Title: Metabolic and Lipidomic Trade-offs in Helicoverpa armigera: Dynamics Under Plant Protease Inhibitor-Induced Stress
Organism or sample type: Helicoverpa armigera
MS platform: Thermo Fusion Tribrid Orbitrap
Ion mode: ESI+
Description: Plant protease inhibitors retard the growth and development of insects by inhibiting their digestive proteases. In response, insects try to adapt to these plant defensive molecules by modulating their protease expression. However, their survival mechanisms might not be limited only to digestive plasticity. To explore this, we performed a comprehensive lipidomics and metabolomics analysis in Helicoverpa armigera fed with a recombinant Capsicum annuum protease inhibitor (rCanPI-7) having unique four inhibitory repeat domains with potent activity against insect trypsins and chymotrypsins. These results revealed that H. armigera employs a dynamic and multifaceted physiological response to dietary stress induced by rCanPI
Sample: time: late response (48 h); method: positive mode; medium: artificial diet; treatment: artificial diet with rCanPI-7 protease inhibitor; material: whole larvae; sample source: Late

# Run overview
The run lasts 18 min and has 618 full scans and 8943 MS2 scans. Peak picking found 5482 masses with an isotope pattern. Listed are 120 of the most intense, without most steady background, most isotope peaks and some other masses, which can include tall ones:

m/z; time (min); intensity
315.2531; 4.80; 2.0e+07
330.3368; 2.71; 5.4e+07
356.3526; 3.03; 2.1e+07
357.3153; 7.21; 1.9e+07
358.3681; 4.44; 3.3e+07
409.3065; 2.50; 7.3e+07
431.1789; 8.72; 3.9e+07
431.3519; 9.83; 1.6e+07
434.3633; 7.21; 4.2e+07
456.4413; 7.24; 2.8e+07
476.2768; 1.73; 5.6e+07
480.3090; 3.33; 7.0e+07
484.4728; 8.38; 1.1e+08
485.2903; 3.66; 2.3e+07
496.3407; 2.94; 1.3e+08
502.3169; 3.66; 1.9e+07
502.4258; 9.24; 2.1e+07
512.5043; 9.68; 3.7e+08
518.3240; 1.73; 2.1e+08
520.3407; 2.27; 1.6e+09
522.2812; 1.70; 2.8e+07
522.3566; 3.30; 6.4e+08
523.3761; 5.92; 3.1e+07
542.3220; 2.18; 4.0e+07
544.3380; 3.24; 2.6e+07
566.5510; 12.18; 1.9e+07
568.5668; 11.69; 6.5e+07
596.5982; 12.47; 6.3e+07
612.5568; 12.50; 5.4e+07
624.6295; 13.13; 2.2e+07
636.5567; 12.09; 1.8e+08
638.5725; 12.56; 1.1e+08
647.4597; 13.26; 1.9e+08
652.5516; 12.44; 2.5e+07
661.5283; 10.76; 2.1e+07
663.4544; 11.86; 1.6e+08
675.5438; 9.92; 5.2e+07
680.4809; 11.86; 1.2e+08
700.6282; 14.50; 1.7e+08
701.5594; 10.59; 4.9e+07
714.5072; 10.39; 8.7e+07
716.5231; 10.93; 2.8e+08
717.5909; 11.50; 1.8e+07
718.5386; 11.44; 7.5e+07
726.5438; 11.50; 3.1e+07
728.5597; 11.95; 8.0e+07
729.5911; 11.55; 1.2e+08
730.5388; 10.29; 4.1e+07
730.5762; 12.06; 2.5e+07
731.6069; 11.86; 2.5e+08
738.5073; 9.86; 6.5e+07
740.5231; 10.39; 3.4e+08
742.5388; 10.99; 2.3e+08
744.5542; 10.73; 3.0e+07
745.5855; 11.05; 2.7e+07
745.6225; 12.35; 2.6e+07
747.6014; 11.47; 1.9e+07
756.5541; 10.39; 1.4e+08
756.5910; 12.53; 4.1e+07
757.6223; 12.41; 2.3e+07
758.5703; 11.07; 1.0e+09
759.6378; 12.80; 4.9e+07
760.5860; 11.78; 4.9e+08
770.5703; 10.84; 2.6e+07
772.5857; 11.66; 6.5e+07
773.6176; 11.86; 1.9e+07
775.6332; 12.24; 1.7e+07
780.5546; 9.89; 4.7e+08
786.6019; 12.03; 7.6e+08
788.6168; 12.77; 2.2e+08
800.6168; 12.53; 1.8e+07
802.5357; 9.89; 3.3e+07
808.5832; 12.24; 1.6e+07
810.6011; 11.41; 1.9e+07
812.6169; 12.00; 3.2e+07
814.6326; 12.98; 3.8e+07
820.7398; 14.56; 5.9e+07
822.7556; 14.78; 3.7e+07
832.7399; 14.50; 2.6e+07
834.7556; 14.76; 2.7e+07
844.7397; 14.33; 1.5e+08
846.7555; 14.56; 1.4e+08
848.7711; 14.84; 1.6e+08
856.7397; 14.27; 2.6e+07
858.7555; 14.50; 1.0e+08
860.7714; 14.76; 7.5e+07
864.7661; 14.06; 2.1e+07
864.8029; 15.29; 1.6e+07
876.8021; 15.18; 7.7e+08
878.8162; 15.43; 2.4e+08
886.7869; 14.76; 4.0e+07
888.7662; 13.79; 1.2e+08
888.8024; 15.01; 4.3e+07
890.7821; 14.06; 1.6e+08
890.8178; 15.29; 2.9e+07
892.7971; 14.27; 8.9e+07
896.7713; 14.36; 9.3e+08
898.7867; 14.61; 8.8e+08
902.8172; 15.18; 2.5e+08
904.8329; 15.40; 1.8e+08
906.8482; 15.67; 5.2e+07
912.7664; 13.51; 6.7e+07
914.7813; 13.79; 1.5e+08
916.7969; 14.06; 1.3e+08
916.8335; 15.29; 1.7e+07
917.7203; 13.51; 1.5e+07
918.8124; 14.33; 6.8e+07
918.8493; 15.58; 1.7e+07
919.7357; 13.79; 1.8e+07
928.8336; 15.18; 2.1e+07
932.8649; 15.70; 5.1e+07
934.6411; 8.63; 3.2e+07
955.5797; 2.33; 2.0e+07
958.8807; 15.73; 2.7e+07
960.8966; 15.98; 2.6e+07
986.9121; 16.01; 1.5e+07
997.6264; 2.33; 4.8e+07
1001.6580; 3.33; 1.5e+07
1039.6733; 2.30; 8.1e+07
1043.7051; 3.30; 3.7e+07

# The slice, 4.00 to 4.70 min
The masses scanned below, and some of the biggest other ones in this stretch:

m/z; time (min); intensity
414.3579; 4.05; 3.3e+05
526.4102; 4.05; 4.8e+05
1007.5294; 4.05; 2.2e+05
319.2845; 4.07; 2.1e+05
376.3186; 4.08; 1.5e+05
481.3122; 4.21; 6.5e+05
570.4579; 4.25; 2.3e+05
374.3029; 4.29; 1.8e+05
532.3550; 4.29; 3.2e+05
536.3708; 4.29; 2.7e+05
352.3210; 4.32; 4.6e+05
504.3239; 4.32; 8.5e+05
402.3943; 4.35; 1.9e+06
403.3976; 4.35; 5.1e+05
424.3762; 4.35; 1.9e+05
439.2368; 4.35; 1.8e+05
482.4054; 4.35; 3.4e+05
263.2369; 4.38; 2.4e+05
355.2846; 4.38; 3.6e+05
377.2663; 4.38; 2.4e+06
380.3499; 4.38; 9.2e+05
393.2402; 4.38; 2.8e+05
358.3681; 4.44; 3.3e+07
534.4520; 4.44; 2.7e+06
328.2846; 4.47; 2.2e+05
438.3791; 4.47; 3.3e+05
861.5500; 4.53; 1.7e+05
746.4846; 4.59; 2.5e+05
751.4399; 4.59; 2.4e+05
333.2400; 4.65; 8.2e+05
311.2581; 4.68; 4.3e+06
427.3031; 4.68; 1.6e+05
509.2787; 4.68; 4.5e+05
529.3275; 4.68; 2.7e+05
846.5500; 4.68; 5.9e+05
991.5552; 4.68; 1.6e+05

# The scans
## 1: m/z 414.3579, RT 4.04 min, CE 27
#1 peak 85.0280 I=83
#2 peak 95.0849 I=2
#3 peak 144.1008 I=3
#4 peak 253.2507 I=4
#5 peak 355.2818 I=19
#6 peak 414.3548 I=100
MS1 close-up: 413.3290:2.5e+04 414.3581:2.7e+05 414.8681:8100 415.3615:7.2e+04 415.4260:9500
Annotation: acylcarnitine; CAR 17:0; C24H47NO4; [M+H]+.
Fragment ions: 85.0280 = C4H5O2+ | 144.1008 = C7H14NO2+ | 253.2507 = C17H33O+ | 355.2818 = C21H39O4+ | 414.3548 = C24H48NO4+ (precursor)

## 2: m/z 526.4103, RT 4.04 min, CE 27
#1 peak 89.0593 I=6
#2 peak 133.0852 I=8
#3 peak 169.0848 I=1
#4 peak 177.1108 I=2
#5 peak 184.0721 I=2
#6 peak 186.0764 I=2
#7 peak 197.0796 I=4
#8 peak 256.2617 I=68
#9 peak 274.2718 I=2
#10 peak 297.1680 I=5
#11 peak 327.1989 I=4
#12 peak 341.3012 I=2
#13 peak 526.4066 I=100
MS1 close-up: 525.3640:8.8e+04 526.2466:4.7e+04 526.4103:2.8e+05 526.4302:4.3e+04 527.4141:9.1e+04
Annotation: Level 4: C30H56NO6+.
Fragment ions: 197.0796 = C10H13O4+ | 256.2617 = C16H34NO+ | 297.1680 = C16H25O5+ | 526.4066 = C30H56NO6+ (precursor)

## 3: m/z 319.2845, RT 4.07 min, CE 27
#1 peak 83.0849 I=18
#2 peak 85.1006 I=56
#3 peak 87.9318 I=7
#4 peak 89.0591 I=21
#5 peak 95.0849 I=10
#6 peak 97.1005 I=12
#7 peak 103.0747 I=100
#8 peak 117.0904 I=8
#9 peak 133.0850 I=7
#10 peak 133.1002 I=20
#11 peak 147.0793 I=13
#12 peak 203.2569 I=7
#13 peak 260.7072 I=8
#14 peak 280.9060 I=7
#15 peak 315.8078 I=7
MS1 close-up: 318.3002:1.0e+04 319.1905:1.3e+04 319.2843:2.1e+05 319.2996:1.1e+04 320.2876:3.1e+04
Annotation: Likely formula C18H38O4 ([M+H]+, ion C18H39O4+). Class: Organooxygen compounds.
Structure candidates for C18H38O4 [M+H]+, most likely first: 1-[2-[2-(2-methoxyethoxy)ethoxy]ethoxy]undecane, CCCCCCCCCCCOCCOCCOCCOC 11% | other 89%
Fragment ions: 83.0849 = C6H11+ | 85.1006 = C6H13+ | 95.0849 = C7H11+ | 97.1005 = C7H13+ | 103.0747 = C5H11O2+ | 117.0904 = C6H13O2+ | 133.1002 = C10H13+

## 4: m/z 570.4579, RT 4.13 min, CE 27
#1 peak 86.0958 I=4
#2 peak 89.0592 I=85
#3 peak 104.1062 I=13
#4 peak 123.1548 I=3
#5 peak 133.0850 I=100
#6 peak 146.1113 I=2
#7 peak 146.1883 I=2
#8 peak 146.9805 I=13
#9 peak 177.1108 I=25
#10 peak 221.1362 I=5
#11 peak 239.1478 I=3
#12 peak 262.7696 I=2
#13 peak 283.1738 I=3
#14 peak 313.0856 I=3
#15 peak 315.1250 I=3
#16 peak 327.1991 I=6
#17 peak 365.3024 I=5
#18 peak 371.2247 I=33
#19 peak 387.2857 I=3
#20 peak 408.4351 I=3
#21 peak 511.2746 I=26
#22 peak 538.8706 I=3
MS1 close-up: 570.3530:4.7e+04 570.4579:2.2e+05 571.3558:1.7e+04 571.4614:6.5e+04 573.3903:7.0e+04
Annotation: Likely formula C29H60O9 ([M+NH4]+, ion C29H64NO9+).
Structure candidates for C29H60O9 [M+NH4]+, most likely first: CCCCCCCCCCCC(C)OCCOCCOCCOCCOCCOCCOCCOCCO 26% | CCCCCCCCCCCCCOCCOCCOCCOCCOCCOCCOCCOCCO 14% | CCCCCCCCCCC(CC)OCCOCCOCCOCCOCCOCCOCCOCCO (in silico) 4% | CCCCCCC(CCCCCC)OCCOCCOCCOCCOCCOCCOCCOCCO (in silico) 3% | other 53%
Fragment ions: 89.0592 = C4H9O2+ | 133.0850 = C6H13O3+ | 177.1108 = C8H17O4+ | 221.1362 = C10H21O5+ | 327.1991 = C14H31O8+ | 371.2247 = C16H35O9+

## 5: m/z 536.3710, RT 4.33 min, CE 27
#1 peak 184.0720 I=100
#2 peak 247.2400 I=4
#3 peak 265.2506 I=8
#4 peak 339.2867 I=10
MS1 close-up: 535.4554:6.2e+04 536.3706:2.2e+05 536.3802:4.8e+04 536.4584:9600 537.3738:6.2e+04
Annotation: Likely formula C27H54NO7P ([M+H]+, ion C27H55NO7P+). Class: Glycerophospholipids.
Fragment ions: 184.0720 = C5H15NO4P+ | 247.2400 = C18H31+ | 265.2506 = C18H33O+ | 339.2867 = C21H39O3+

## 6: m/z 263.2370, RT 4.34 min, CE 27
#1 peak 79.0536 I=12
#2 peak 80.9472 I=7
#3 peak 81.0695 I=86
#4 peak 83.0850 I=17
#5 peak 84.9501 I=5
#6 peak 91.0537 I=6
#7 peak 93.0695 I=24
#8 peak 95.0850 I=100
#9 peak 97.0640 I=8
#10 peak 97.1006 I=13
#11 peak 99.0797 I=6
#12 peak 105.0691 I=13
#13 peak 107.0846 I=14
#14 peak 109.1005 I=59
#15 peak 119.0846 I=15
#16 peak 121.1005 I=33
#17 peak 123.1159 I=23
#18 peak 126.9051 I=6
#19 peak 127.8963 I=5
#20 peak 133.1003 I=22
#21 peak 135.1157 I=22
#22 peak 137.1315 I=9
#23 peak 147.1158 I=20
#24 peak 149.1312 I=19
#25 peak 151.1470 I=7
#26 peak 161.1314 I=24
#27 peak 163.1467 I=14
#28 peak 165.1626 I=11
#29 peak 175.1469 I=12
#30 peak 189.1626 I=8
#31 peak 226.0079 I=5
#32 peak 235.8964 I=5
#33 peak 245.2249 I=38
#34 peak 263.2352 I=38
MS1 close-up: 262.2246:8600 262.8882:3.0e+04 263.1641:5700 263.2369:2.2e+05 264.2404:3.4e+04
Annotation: Composition C18H31O+; not identified further. Class: Fatty Acyls. Possibly formed in the source.
Fragment ions: 79.0536 = C6H7+ | 81.0695 = C6H9+ | 83.0850 = C6H11+ | 91.0537 = C7H7+ | 93.0695 = C7H9+ | 95.0850 = C7H11+ | 97.0640 = C6H9O+ | 97.1006 = C7H13+ | 99.0797 = C6H11O+ | 105.0691 = C8H9+ | 107.0846 = C8H11+ | 109.1005 = C8H13+ | 119.0846 = C9H11+ | 121.1005 = C9H13+ | 123.1159 = C9H15+ | 133.1003 = C10H13+ | 135.1157 = C10H15+ | 137.1315 = C10H17+ | 147.1158 = C11H15+ | 149.1312 = C11H17+ | 151.1470 = C11H19+ | 161.1314 = C12H17+ | 163.1467 = C12H19+ | 165.1626 = C12H21+ | 175.1469 = C13H19+ | 189.1626 = C14H21+ | 245.2249 = C18H29+ | 263.2352 = C18H31O+ (precursor)

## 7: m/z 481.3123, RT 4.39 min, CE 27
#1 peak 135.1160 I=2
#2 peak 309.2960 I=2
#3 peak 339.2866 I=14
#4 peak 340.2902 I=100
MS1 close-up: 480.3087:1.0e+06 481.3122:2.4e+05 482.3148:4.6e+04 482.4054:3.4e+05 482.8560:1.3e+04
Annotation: Composition C23H47NO7P+; not identified further. The selected precursor is its M+1 isotope peak.

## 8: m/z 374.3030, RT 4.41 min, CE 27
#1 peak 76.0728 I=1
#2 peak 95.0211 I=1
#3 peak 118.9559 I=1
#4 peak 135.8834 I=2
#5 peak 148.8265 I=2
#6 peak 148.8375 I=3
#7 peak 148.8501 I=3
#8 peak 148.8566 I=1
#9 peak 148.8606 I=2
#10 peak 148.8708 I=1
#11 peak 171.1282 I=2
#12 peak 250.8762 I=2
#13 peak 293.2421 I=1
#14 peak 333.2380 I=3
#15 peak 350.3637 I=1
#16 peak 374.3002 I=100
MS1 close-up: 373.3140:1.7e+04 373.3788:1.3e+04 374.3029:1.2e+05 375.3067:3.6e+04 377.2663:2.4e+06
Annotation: Composition C22H41NNaO2+; not identified further. This ion alone may not settle the call.

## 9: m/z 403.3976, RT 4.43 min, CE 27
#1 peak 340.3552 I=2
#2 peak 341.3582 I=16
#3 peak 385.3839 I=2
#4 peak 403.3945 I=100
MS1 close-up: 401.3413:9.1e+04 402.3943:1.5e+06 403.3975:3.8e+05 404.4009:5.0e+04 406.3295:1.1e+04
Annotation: Composition C24H52NO3+; not identified further. The selected precursor is its M+1 isotope peak.

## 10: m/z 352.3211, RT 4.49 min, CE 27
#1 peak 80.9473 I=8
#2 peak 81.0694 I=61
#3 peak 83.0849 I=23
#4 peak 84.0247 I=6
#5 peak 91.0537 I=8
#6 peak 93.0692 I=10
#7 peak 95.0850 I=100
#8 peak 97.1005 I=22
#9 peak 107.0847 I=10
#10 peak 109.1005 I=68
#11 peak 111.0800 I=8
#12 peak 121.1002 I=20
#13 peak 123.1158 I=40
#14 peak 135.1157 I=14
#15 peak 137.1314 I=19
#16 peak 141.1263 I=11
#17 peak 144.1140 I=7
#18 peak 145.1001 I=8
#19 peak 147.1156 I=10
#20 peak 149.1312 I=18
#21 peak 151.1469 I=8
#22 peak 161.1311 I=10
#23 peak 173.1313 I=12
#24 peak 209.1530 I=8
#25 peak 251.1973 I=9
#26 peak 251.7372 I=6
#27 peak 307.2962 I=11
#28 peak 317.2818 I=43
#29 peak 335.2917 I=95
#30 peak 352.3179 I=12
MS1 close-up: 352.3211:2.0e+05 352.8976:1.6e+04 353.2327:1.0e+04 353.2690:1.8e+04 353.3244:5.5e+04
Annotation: A weak lead: FA 22:3, C22H38O2, [M+NH4]+.
Fragment ions: 81.0694 = C6H9+ | 83.0849 = C6H11+ | 91.0537 = C7H7+ | 93.0692 = C7H9+ | 95.0850 = C7H11+ | 97.1005 = C7H13+ | 107.0847 = C8H11+ | 109.1005 = C8H13+ | 111.0800 = C7H11O+ | 121.1002 = C9H13+ | 123.1158 = C9H15+ | 135.1157 = C10H15+ | 137.1314 = C10H17+ | 141.1263 = C9H17O+ | 145.1001 = C11H13+ | 147.1156 = C11H15+ | 149.1312 = C11H17+ | 151.1469 = C11H19+ | 161.1311 = C12H17+ | 173.1313 = C13H17+ | 209.1530 = C13H21O2+ | 317.2818 = C22H37O+ | 335.2917 = C22H39O2+ | 352.3179 = C22H42NO2+ (precursor)

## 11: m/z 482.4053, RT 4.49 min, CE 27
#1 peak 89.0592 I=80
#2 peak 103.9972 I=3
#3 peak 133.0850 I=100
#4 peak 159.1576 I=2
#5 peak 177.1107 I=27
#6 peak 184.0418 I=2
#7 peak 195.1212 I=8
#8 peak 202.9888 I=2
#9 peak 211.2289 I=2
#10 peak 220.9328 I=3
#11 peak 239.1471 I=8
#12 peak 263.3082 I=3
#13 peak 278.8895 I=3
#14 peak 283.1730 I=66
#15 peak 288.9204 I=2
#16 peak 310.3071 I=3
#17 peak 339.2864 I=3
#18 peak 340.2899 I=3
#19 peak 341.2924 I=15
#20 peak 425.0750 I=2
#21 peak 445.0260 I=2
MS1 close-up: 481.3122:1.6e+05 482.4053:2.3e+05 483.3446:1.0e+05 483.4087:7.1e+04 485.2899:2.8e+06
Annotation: Likely formula C25H52O7 ([M+NH4]+, ion C25H56NO7+). Class: Organooxygen compounds.
Structure candidates for C25H52O7 [M+NH4]+, most likely first: CCCCCCCCCCCCCOCCOCCOCCOCCOCCOCCO 27% | CCCCCCCCCCCC(C)OCCOCCOCCOCCOCCOCCO (in silico) 8% | other 65%
Fragment ions: 195.1212 = C8H19O5+ | 239.1471 = C10H23O6+ | 283.1730 = C12H27O7+

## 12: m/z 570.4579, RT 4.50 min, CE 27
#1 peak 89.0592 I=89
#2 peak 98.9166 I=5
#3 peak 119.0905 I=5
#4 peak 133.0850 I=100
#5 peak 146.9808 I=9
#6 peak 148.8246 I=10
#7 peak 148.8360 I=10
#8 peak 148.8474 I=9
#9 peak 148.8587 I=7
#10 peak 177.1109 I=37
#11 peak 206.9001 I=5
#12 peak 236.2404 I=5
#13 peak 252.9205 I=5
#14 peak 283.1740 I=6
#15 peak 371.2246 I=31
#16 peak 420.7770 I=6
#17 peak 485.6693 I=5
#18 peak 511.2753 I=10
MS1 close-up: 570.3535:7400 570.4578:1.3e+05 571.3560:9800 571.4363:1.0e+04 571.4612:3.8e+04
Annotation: Ion formula probably C29H64NO9+. This spectrum alone may not be enough to confirm it.
Fragment ions: 89.0592 = C4H9O2+ | 133.0850 = C6H13O3+ | 177.1109 = C8H17O4+ | 283.1740 = C12H27O7+ | 371.2246 = C16H35O9+

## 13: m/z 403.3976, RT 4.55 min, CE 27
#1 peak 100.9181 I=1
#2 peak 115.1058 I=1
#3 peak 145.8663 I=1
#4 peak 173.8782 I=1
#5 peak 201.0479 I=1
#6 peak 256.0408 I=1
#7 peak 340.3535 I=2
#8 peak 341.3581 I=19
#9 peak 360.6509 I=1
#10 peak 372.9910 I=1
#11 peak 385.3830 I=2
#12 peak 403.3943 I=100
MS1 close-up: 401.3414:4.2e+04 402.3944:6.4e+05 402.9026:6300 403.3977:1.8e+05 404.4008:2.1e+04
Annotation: Composition C24H52NO3+; not identified further. The selected precursor is its M+1 isotope peak.

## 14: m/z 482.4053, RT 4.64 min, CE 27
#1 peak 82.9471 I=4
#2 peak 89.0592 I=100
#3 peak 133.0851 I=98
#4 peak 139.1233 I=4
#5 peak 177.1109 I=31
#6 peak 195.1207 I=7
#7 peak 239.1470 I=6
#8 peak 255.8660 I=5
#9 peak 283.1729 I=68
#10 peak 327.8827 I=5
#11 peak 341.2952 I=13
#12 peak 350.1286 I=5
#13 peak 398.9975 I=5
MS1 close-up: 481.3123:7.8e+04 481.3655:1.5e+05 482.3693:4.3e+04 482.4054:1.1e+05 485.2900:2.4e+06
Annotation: Likely formula C25H52O7 ([M+NH4]+, ion C25H56NO7+). Class: Organooxygen compounds.
Structure candidates for C25H52O7 [M+NH4]+, most likely first: CCCCCCCCCCCCCOCCOCCOCCOCCOCCOCCO 27% | CCCCCCCCCCCC(C)OCCOCCOCCOCCOCCOCCO (in silico) 8% | other 65%
Fragment ions: 195.1207 = C8H19O5+ | 239.1470 = C10H23O6+ | 283.1729 = C12H27O7+

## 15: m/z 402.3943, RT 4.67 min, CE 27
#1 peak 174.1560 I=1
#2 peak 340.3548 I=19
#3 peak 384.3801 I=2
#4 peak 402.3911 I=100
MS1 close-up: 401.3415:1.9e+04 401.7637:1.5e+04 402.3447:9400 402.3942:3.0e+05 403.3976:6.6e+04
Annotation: Composition C24H52NO3+; not identified further. Class: Organonitrogen compounds.
Fragment ions: 340.3548 = C22H46NO+ | 384.3801 = C24H50NO2+ | 402.3911 = C24H52NO3+ (precursor)

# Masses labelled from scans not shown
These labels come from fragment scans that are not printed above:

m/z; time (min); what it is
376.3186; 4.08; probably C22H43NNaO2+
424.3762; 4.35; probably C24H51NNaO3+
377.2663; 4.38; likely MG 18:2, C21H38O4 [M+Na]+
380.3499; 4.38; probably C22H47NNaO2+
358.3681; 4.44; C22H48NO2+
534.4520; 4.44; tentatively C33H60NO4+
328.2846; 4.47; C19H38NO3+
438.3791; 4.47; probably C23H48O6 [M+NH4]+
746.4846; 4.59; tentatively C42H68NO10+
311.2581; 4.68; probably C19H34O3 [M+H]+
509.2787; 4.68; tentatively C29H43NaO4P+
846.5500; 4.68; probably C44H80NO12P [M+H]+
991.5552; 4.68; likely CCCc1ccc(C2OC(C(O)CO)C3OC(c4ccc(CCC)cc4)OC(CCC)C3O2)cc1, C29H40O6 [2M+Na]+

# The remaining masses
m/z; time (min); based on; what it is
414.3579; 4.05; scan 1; CAR 17:0, C24H47NO4 [M+H]+
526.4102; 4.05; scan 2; C30H56NO6+
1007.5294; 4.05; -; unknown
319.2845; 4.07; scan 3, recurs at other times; probably C18H38O4 [M+H]+ (perhaps background, or a peak's tail)
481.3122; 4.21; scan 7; perhaps an isotope peak of C23H47NO7P+
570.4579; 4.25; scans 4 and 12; probably C29H60O9 [M+NH4]+
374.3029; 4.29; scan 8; probably C22H41NNaO2+
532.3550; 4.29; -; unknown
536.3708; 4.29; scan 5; probably C27H54NO7P [M+H]+
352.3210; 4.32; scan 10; tentatively FA 22:3, C22H38O2 [M+NH4]+
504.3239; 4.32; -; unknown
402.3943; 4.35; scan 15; C24H52NO3+
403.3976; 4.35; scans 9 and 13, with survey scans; probably an isotope peak of 402.3943
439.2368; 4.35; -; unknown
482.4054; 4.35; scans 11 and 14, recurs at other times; probably C25H52O7 [M+NH4]+ (perhaps background, or a peak's tail)
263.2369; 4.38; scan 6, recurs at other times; C18H31O+ (perhaps background, or a peak's tail)
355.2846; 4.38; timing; probably [M+H]+ of the molecule that gives 377.2663 (likely MG 18:2)
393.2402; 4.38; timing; probably [M+K]+ of the molecule that gives 377.2663 (likely MG 18:2)
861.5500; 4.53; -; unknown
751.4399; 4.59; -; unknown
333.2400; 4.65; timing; probably [M+Na]+ of the molecule that gives 311.2581 (C19H34O3)
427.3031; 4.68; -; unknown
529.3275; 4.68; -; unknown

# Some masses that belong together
- At 4.38 min, 3 masses probably come from one molecule, likely MG 18:2 (C21H38O4): 377.2663 [M+Na]+, 355.2846 [M+H]+ and 393.2402 [M+K]+.
- At 4.68 min, 2 masses probably come from one molecule, C19H34O3: 311.2581 [M+H]+ and 333.2400 [M+Na]+.